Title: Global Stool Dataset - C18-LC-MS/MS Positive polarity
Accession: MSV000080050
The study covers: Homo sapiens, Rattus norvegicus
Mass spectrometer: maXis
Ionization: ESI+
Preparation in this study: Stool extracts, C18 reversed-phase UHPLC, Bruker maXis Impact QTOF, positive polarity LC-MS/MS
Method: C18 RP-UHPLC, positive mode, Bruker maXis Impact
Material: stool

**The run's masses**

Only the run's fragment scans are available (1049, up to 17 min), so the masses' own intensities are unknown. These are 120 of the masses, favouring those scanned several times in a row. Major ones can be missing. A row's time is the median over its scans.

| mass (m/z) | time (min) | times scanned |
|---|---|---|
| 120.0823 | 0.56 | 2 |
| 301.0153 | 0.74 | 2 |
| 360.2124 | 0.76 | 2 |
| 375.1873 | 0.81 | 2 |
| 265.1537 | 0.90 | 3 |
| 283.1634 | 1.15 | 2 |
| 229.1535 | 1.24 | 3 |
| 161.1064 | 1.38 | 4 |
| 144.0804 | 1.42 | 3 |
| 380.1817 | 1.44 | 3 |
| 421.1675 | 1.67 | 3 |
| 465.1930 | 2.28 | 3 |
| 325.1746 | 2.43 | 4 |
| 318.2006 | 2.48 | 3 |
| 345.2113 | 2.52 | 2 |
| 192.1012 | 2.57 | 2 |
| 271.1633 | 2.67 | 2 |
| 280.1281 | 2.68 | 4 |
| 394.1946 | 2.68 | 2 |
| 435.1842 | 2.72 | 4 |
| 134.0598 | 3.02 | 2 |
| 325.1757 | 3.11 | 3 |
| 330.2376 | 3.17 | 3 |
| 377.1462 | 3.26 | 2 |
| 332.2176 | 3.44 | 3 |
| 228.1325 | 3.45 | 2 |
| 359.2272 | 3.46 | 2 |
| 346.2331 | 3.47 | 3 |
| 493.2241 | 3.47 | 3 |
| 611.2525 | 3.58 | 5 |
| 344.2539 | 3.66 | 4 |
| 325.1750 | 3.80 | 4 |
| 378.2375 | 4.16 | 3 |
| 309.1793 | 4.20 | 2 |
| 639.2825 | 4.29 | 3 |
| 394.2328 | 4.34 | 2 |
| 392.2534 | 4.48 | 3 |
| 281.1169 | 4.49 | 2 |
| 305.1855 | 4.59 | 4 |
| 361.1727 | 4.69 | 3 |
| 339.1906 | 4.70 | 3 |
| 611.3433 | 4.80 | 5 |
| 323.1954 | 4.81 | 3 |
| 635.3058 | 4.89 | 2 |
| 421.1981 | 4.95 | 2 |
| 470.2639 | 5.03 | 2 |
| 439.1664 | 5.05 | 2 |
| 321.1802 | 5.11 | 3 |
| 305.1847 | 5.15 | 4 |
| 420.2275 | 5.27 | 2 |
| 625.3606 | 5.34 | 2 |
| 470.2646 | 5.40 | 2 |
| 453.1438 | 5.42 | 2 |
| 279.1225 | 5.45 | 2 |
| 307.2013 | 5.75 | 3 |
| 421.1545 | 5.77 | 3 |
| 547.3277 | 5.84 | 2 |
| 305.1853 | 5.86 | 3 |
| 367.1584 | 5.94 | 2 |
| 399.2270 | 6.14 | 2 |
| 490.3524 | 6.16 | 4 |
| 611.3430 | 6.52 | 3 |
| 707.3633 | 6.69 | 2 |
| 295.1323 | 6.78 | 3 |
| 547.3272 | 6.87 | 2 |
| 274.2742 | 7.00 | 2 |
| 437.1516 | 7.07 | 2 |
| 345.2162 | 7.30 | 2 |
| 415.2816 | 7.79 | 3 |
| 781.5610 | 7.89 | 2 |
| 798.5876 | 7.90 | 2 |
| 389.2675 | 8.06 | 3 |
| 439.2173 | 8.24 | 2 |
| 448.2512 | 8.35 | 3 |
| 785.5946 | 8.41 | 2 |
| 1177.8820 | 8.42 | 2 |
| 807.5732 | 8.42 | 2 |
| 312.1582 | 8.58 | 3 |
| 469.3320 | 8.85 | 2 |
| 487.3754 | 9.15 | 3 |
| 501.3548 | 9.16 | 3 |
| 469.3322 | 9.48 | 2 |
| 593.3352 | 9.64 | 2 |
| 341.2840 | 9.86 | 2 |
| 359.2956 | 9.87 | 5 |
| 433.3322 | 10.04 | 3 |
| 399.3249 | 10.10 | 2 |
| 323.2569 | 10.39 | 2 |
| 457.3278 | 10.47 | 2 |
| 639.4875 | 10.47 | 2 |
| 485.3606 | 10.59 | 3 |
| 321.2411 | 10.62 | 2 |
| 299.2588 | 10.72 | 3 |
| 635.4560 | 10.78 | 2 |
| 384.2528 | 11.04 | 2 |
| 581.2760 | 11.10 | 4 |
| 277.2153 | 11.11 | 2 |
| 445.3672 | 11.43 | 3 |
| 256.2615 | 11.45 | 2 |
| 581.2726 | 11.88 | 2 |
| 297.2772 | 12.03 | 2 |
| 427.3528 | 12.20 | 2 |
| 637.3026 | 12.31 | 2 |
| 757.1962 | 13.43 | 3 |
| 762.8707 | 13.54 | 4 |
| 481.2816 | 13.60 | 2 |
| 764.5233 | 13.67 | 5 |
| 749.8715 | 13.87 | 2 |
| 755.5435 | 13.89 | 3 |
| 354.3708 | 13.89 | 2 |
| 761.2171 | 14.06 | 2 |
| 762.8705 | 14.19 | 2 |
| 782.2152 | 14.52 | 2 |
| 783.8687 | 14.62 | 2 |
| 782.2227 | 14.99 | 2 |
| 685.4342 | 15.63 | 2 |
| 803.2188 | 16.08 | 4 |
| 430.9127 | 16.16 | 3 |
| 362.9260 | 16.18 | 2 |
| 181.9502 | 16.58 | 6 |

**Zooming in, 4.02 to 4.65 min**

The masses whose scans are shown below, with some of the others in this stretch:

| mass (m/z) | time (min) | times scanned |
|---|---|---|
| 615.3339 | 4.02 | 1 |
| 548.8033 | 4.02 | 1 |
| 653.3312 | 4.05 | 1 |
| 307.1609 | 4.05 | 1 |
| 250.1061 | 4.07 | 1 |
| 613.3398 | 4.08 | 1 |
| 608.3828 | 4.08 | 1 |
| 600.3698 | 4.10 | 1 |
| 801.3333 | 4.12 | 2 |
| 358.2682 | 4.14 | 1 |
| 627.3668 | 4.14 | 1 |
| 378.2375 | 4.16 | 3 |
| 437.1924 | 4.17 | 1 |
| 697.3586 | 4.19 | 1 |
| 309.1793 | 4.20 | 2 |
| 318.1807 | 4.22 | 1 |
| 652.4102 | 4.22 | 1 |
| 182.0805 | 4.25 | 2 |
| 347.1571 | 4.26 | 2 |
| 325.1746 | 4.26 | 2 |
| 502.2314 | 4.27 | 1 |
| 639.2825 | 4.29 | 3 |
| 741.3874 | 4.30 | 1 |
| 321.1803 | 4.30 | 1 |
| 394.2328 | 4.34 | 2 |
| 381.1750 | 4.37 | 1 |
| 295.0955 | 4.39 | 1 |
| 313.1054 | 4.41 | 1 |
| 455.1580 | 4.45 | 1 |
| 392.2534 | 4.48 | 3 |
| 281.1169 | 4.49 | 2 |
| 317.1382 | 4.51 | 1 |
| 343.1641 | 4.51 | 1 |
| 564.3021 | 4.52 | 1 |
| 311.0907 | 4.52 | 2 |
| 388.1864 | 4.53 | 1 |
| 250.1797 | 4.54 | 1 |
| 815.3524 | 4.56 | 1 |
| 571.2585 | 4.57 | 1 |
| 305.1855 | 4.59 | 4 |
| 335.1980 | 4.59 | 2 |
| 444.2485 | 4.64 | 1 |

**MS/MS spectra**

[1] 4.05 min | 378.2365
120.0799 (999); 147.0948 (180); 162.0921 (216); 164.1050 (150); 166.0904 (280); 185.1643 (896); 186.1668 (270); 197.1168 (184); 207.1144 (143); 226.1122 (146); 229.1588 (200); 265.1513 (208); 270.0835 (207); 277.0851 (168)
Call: C20H32N3O4+; most likely C20H31N3O4 as [M+H]+. No structure assigned. Estimated probability 0.74.
Structure candidates for C20H31N3O4 [M+H]+, most likely first: Val-Leu-Phe, CC(C)CC(NC(=O)C(N)C(C)C)C(=O)NC(Cc1ccccc1)C(=O)O (15%); Val-Ile-Phe, CCC(C)C(NC(=O)C(N)C(C)C)C(=O)NC(Cc1ccccc1)C(=O)O (11%); Ile-Val-Phe, CCC(C)C(N)C(=O)NC(C(=O)NC(Cc1ccccc1)C(=O)O)C(C)C (9%); other (65%)
Assigned peaks: 229.1588 = C16H21O+; 197.1168 = C11H17O3+; 185.1643 = C10H21N2O+; 162.0921 = C10H12NO+; 120.0799 = C8H10N+

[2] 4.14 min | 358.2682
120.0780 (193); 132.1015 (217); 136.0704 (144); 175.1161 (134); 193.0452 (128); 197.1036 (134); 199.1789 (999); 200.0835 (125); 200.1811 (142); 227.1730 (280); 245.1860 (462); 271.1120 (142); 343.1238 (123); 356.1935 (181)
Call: Composition C18H36N3O4+; not identified further. This scan alone may not settle the call. Estimated probability 0.93.
Structure candidates for C18H35N3O4 [M+H]+, most likely first: Leu-leu-leu, CC(C)CC(N)C(=O)NC(CC(C)C)C(=O)NC(CC(C)C)C(=O)O (28%); Ile-Ile-Ile, CCC(C)C(N)C(=O)NC(C(=O)NC(C(=O)O)C(C)CC)C(C)CC (13%); Leu-Ile-Ile, CCC(C)C(NC(=O)C(NC(=O)C(N)CC(C)C)C(C)CC)C(=O)O (9%); Leu-Leu-Ile, CCC(C)C(NC(=O)C(CC(C)C)NC(=O)C(N)CC(C)C)C(=O)O (5%); Ile-Ile-Leu, CCC(C)C(N)C(=O)NC(C(=O)NC(CC(C)C)C(=O)O)C(C)CC (3%); other (42%)
Assigned peaks: 245.1860 = C12H25N2O3+; 199.1789 = C11H23N2O+; 197.1036 = C10H15NO3+•; 136.0704 = C3H10N3O3+; 132.1015 = C6H14NO2+

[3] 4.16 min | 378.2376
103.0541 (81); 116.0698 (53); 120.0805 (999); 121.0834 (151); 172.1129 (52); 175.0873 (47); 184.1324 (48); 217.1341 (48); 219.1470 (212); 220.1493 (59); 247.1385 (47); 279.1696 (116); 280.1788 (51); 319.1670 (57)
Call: Tentatively Val-Phe-Ile, CCC(C)C(NC(=O)C(Cc1ccccc1)NC(=O)C(N)C(C)C)C(=O)O or a related isomer (C20H31N3O4, [M+H]+). Estimated probability 0.51.
Structure candidates for C20H31N3O4 [M+H]+, most likely first: Val-Phe-Ile, CCC(C)C(NC(=O)C(Cc1ccccc1)NC(=O)C(N)C(C)C)C(=O)O (9%); Phe-Val-Ile, CCC(C)C(NC(=O)C(NC(=O)C(N)Cc1ccccc1)C(C)C)C(=O)O (4%); Val-Phe-Leu, CC(C)CC(NC(=O)C(Cc1ccccc1)NC(=O)C(N)C(C)C)C(=O)O (4%); other (83%)
Assigned peaks: 319.1670 = C17H23N2O4+ (loss of C3H9N); 280.1788 = C18H22N3+; 279.1696 = C15H23N2O3+ (loss of C5H9NO); 217.1341 = C13H17N2O+; 184.1324 = C10H18NO2+; 175.0873 = C10H11N2O+; 172.1129 = C12H14N+; 120.0805 = C8H10N+; 116.0698 = C5H10NO2+; 103.0541 = C8H7+

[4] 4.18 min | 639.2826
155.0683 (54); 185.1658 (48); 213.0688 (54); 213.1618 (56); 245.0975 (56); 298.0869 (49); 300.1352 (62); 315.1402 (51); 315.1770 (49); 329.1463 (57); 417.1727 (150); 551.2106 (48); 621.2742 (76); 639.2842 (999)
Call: C33H40FN4O8+ fits the precursor's mass; [M+H]+ of C33H39FN4O8. Structure not assigned.
Assigned peaks: 639.2842 = C33H40FN4O8+ (precursor); 621.2742 = C33H38FN4O7+ (loss of H2O); 315.1402 = C19H20FO3+; 213.0688 = C17H9+; 185.1658 = C10H21N2O+; 155.0683 = C6H9N3O2+•

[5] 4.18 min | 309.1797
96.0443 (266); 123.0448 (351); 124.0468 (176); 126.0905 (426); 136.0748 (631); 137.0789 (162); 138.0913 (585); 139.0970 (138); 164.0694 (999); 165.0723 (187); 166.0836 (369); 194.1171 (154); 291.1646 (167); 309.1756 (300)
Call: Best ion formula, uncertain: C16H25N2O4+. Estimated probability 0.55.
Assigned peaks: 194.1171 = C11H16NO2+; 164.0694 = C9H10NO2+; 138.0913 = C8H12NO+; 136.0748 = C8H10NO+; 126.0905 = C7H12NO+; 123.0448 = C7H7O2+; 96.0443 = C5H6NO+

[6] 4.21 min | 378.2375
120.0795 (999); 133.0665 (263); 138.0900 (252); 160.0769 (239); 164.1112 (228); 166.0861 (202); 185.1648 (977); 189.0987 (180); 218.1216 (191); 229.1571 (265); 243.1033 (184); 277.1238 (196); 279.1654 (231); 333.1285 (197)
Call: Best ion formula, uncertain: C20H32N3O4+. Estimated probability 0.53.
Structure candidates for C20H31N3O4 [M+H]+, most likely first: Val-Ile-Phe, CCC(C)C(NC(=O)C(N)C(C)C)C(=O)NC(Cc1ccccc1)C(=O)O (15%); Val-Leu-Phe, CC(C)CC(NC(=O)C(N)C(C)C)C(=O)NC(Cc1ccccc1)C(=O)O (4%); Leu-Val-Phe, CC(C)CC(N)C(=O)NC(C(=O)NC(Cc1ccccc1)C(=O)O)C(C)C (4%); Ile-Val-Phe, CCC(C)C(N)C(=O)NC(C(=O)NC(Cc1ccccc1)C(=O)O)C(C)C (3%); other (74%)
Assigned peaks: 185.1648 = C10H21N2O+; 166.0861 = C9H12NO2+; 138.0900 = C8H12NO+; 120.0795 = C8H10N+

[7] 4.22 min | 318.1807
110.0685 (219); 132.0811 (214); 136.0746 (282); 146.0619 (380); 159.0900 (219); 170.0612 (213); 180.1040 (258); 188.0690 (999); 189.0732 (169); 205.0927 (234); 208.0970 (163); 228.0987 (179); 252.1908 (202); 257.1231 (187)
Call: C17H24N3O3+; most likely C17H23N3O3 as [M+H]+. No structure assigned.

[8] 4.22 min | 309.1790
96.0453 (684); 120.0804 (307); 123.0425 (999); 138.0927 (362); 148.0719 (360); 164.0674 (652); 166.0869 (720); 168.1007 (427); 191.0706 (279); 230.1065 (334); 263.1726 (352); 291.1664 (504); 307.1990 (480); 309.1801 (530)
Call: Best ion formula, uncertain: C16H25N2O4+. This scan alone may not settle the call.

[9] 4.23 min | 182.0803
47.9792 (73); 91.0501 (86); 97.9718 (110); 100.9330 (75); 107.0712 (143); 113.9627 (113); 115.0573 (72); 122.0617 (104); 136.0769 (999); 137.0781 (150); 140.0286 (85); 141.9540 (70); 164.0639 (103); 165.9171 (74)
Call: Composition C9H12NO3+; not identified further.

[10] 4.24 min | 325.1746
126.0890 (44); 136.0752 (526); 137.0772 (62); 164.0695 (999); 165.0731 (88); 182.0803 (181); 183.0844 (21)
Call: Best ion formula, uncertain: C16H25N2O5+. The call may need more than this one scan. Estimated probability 0.64.
Assigned peaks: 182.0803 = C9H12NO3+; 164.0695 = C9H10NO2+; 136.0752 = C8H10NO+

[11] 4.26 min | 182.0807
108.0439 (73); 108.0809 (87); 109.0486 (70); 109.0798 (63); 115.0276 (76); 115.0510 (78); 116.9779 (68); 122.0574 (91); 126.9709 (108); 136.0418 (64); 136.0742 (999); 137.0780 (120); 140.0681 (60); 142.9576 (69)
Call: Composition C9H12NO3+; not identified further.

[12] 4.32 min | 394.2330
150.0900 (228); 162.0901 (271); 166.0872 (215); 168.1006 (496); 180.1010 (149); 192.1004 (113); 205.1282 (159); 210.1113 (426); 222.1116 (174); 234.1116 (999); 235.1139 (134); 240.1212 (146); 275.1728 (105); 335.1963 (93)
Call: Best ion formula, uncertain: C20H32N3O5+. The call may need more than this one scan. Estimated probability 0.56.
Assigned peaks: 335.1963 = C18H27N2O4+ (loss of C2H5NO); 240.1212 = C12H18NO4+; 234.1116 = C13H16NO3+; 222.1116 = C12H16NO3+; 210.1113 = C11H16NO3+; 192.1004 = C11H14NO2+; 180.1010 = C10H14NO2+; 168.1006 = C9H14NO2+; 166.0872 = C9H12NO2+; 162.0901 = C10H12NO+; 150.0900 = C9H12NO+

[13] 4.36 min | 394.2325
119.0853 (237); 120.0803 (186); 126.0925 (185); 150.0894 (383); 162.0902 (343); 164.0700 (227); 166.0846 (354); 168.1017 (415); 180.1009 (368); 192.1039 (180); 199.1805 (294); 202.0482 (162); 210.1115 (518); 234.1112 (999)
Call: Best ion formula, uncertain: C20H32N3O5+. Estimated probability 0.66.
Assigned peaks: 234.1112 = C13H16NO3+; 210.1115 = C11H16NO3+; 202.0482 = C11H8NO3+; 199.1805 = C11H23N2O+; 180.1009 = C10H14NO2+; 168.1017 = C9H14NO2+; 164.0700 = C9H10NO2+; 162.0902 = C10H12NO+; 120.0803 = C8H10N+; 119.0853 = C9H11+

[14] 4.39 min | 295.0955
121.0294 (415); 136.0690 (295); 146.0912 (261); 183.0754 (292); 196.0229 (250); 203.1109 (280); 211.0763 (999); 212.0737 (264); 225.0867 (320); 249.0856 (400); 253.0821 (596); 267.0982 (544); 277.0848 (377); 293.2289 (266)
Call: C18H15O4+; most likely C18H14O4 as [M+H]+. No structure assigned. Much of the strong signal is not assigned to this ion.

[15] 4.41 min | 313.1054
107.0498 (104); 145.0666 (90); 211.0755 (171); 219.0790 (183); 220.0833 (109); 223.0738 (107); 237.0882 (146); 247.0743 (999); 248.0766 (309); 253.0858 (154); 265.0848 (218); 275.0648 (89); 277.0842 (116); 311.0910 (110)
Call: C18H17O5+; most likely C18H16O5 as [M+H]+. No structure assigned. Estimated probability 0.76.
Assigned peaks: 277.0842 = C18H13O3+ (loss of 2 H2O); 265.0848 = C17H13O3+ (loss of CH4O2); 253.0858 = C16H13O3+ (loss of C2H4O2); 247.0743 = C17H11O2+; 223.0738 = C15H11O2+ (loss of C3H6O3); 219.0790 = C16H11O+ (loss of C2H6O4); 211.0755 = C14H11O2+; 107.0498 = C7H7O+

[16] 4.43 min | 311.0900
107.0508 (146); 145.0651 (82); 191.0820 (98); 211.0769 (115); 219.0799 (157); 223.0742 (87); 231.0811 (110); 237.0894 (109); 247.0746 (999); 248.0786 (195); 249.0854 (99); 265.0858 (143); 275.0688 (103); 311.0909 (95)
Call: C18H15O5+; most likely C18H14O5 as [M+H]+. No structure assigned. Estimated probability 0.85.
Assigned peaks: 311.0909 = C18H15O5+ (precursor); 275.0688 = C18H11O3+ (loss of 2 H2O); 265.0858 = C17H13O3+ (loss of CH2O2); 247.0746 = C17H11O2+ (loss of CH2O2 + H2O); 237.0894 = C16H13O2+ (loss of C2H2O3); 231.0811 = C17H11O+ (loss of CH4O4); 223.0742 = C15H11O2+ (loss of C3H4O3); 219.0799 = C16H11O+ (loss of C2H4O4); 145.0651 = C10H9O+

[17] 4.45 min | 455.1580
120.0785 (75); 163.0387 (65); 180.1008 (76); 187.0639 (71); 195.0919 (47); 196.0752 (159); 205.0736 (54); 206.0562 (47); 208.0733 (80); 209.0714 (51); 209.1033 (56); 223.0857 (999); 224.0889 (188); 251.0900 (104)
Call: Best ion formula, uncertain: C22H24ClN6O3+. Estimated probability 0.58.
Structure candidates for C22H23ClN6O3 [M+H]+, most likely first: CC(O)CCc1nc(Cl)c(CO)n1Cc1ccc(-c2ccccc2-c2nn[nH]n2)c(O)c1 (in silico) (5%); CCCC(O)c1nc(Cl)c(CO)n1Cc1ccc(-c2cc(O)ccc2-c2nn[nH]n2)cc1 (in silico) (3%); CC(O)CCc1nc(Cl)c(CO)n1Cc1ccc(-c2ccccc2-c2nn[nH]n2)cc1O (in silico) (3%); other (89%)
Assigned peaks: 208.0733 = C8H15ClNO3+; 205.0736 = C8H14ClN2O2+; 196.0752 = C13H10NO+; 187.0639 = C8H12ClN2O+

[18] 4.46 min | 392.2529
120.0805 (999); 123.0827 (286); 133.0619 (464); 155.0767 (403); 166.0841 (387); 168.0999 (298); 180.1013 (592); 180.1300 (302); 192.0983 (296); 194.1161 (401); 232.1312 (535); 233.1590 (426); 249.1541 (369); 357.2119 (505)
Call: Best ion formula, uncertain: C21H34N3O4+. This scan alone may not settle the call. Much of the strong signal is not assigned to this ion.

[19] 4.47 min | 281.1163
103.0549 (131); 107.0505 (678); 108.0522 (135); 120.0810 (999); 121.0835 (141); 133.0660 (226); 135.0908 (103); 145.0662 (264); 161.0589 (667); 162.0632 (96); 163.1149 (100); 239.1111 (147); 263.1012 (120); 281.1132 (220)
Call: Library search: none. No formula scored well. Fragments with one fitting formula: 120.0810 C8H10N+, 103.0549 C8H7+.

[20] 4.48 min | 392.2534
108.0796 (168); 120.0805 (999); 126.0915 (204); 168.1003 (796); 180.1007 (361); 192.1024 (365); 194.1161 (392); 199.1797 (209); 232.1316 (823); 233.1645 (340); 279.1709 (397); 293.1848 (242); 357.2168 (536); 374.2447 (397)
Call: Best ion formula, uncertain: C21H34N3O4+. Estimated probability 0.80.
Structure candidates for C21H33N3O4 [M+H]+, most likely first: Ile-Phe-Leu, CCC(C)C(N)C(=O)NC(Cc1ccccc1)C(=O)NC(CC(C)C)C(=O)O (6%); Leu-Leu-Phe, CC(C)CC(N)C(=O)NC(CC(C)C)C(=O)NC(Cc1ccccc1)C(=O)O (6%); Leu-Phe-Leu, CC(C)CC(N)C(=O)NC(Cc1ccccc1)C(=O)NC(CC(C)C)C(=O)O (5%); Ile-Phe-Ile, CCC(C)C(N)C(=O)NC(Cc1ccccc1)C(=O)NC(C(=O)O)C(C)CC (4%); other (79%)
Assigned peaks: 374.2447 = C21H32N3O3+ (loss of H2O); 357.2168 = C21H29N2O3+ (loss of H2O + NH3); 293.1848 = C16H25N2O3+ (loss of C5H9NO); 279.1709 = C15H23N2O3+; 233.1645 = C14H21N2O+; 232.1316 = C14H18NO2+; 199.1797 = C11H23N2O+; 194.1161 = C11H16NO2+; 192.1024 = C11H14NO2+; 180.1007 = C10H14NO2+; 126.0915 = C7H12NO+; 120.0805 = C8H10N+; 108.0796 = C7H10N+

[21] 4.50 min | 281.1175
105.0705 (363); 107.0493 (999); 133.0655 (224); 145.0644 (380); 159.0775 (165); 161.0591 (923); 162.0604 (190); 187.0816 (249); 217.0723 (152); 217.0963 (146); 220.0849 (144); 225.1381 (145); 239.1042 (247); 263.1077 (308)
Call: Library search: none. No formula scored well. Losses from the precursor: H2O to 263.1077. Fragments with one fitting formula: 105.0705 C8H9+.

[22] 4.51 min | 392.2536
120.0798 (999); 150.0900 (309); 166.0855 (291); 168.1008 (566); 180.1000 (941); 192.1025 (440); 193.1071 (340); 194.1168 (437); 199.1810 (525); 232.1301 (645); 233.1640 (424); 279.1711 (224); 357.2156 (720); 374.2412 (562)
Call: C21H34N3O4+; most likely C21H33N3O4 as [M+H]+. No structure assigned. Estimated probability 0.76.
Structure candidates for C21H33N3O4 [M+H]+, most likely first: Leu-Phe-Leu, CC(C)CC(N)C(=O)NC(Cc1ccccc1)C(=O)NC(CC(C)C)C(=O)O (5%); Ile-Phe-Leu, CCC(C)C(N)C(=O)NC(Cc1ccccc1)C(=O)NC(CC(C)C)C(=O)O (4%); Phe-Leu-Ile, CCC(C)C(NC(=O)C(CC(C)C)NC(=O)C(N)Cc1ccccc1)C(=O)O (4%); Ile-Leu-Phe, CCC(C)C(N)C(=O)NC(CC(C)C)C(=O)NC(Cc1ccccc1)C(=O)O (3%); other (84%)
Assigned peaks: 374.2412 = C21H32N3O3+ (loss of H2O); 357.2156 = C21H29N2O3+ (loss of H2O + NH3); 279.1711 = C15H23N2O3+; 233.1640 = C14H21N2O+; 232.1301 = C9H18N3O4+; 199.1810 = C11H23N2O+; 194.1168 = C11H16NO2+; 192.1025 = C11H14NO2+; 168.1008 = C9H14NO2+; 166.0855 = C9H12NO2+; 150.0900 = C9H12NO+; 120.0798 = C8H10N+

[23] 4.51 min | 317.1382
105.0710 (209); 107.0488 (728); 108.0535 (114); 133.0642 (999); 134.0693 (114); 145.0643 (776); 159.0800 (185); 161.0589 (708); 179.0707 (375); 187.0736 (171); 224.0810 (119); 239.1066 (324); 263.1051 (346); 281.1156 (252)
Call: C18H21O5+; most likely C18H20O5 as [M+H]+. No structure assigned. Estimated probability 0.93.
Assigned peaks: 281.1156 = C18H17O3+ (loss of 2 H2O); 263.1051 = C18H15O2+ (loss of 3 H2O); 239.1066 = C16H15O2+ (loss of C2H6O3); 179.0707 = C10H11O3+; 161.0589 = C10H9O2+; 159.0800 = C11H11O+; 145.0643 = C10H9O+; 133.0642 = C9H9O+; 107.0488 = C7H7O+

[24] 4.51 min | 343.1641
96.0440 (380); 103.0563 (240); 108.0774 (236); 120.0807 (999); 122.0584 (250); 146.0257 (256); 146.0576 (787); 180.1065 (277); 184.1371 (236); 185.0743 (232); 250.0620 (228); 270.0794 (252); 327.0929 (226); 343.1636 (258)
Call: Best ion formula, uncertain: C19H23N2O4+. Much of the strong signal is not assigned to this ion.

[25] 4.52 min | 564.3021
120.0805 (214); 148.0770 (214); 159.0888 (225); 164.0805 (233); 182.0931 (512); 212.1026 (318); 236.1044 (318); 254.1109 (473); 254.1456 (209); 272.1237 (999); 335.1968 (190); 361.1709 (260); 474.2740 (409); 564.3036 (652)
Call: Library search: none. No formula scored well. Fragments with one fitting formula: 120.0805 C8H10N+.

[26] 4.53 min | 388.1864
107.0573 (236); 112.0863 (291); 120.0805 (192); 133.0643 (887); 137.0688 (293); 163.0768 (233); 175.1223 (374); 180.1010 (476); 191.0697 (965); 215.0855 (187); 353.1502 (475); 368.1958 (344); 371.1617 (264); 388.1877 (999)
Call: Best ion formula, uncertain: C20H26N3O5+. Estimated probability 0.57.
Assigned peaks: 388.1877 = C20H26N3O5+ (precursor); 371.1617 = C20H23N2O5+ (loss of NH3); 353.1502 = C20H21N2O4+ (loss of H2O + NH3); 215.0855 = C17H11+; 191.0697 = C11H11O3+; 180.1010 = C10H14NO2+; 175.1223 = C11H15N2+; 133.0643 = C9H9O+; 120.0805 = C8H10N+; 112.0863 = C5H10N3+

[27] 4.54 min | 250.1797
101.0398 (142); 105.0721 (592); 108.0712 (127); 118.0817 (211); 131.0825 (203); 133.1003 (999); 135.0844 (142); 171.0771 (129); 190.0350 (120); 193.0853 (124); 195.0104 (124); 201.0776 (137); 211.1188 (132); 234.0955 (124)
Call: C15H24NO2+; most likely C15H23NO2 as [M+H]+. No structure assigned. Much of the strong signal is not assigned to this ion.

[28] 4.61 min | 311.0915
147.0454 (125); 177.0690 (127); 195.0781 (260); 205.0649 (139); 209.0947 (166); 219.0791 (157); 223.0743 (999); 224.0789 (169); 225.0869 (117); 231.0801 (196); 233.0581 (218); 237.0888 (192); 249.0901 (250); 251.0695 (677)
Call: Composition C18H15O5+; not identified further. Estimated probability 0.99.
Assigned peaks: 251.0695 = C16H11O3+ (loss of C2H4O2); 249.0901 = C17H13O2+ (loss of CH2O3); 233.0581 = C16H9O2+ (loss of C2H6O3); 231.0801 = C17H11O+ (loss of CH4O4); 223.0743 = C15H11O2+ (loss of C3H4O3); 219.0791 = C16H11O+ (loss of C2H4O4); 209.0947 = C15H13O+; 205.0649 = C15H9O+; 177.0690 = C14H9+

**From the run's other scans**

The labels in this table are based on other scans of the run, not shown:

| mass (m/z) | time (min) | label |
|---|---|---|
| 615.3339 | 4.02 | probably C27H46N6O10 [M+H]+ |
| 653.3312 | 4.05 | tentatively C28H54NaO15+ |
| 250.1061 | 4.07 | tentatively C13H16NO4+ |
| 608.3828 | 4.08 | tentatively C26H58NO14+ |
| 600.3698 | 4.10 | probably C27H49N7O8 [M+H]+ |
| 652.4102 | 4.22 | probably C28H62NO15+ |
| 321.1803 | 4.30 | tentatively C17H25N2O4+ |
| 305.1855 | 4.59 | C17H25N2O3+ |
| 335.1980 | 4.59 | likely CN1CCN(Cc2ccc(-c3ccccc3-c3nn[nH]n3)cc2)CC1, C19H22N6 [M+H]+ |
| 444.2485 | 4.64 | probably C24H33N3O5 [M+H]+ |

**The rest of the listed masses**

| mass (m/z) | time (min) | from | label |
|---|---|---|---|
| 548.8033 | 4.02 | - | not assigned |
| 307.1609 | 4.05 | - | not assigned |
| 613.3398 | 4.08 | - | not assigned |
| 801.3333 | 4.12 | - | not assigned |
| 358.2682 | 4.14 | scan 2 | probably C18H36N3O4+ |
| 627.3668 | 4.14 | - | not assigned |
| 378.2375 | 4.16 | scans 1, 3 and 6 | tentatively Val-Phe-Ile or an isomer, C20H31N3O4 [M+H]+ |
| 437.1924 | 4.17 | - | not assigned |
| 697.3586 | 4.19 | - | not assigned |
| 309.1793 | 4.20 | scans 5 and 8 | tentatively C16H25N2O4+ |
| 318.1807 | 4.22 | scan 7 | probably C17H23N3O3 [M+H]+ |
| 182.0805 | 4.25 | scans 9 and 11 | probably C9H12NO3+ |
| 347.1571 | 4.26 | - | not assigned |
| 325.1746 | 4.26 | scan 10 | tentatively C16H25N2O5+ |
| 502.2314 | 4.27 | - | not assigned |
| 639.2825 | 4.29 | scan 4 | probably C33H39FN4O8 [M+H]+ |
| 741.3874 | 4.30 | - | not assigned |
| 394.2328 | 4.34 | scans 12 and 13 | tentatively C20H32N3O5+ |
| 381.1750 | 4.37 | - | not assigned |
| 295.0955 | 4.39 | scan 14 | probably C18H14O4 [M+H]+ (the spectrum may be mixed) |
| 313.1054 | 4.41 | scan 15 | probably C18H16O5 [M+H]+ |
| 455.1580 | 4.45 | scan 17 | tentatively C22H24ClN6O3+ |
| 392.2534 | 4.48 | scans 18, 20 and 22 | probably C21H33N3O4 [M+H]+ |
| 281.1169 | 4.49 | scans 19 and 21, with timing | probably [M+H-2H2O]+ of the molecule that gives 317.1382 (C18H20O5) |
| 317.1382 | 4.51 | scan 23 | probably C18H20O5 [M+H]+ |
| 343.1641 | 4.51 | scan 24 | tentatively C19H23N2O4+ (the spectrum may be mixed) |
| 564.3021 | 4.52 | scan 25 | not assigned |
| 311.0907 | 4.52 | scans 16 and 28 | probably C18H14O5 [M+H]+ |
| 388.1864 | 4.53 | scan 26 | tentatively C20H26N3O5+ |
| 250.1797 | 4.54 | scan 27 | probably C15H23NO2 [M+H]+ (the spectrum may be mixed) |
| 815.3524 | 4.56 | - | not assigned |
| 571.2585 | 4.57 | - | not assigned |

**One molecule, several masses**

- At 4.51 min, 2 masses probably come from one molecule, C18H20O5: 317.1382 [M+H]+ and 281.1169 [M+H-2H2O]+.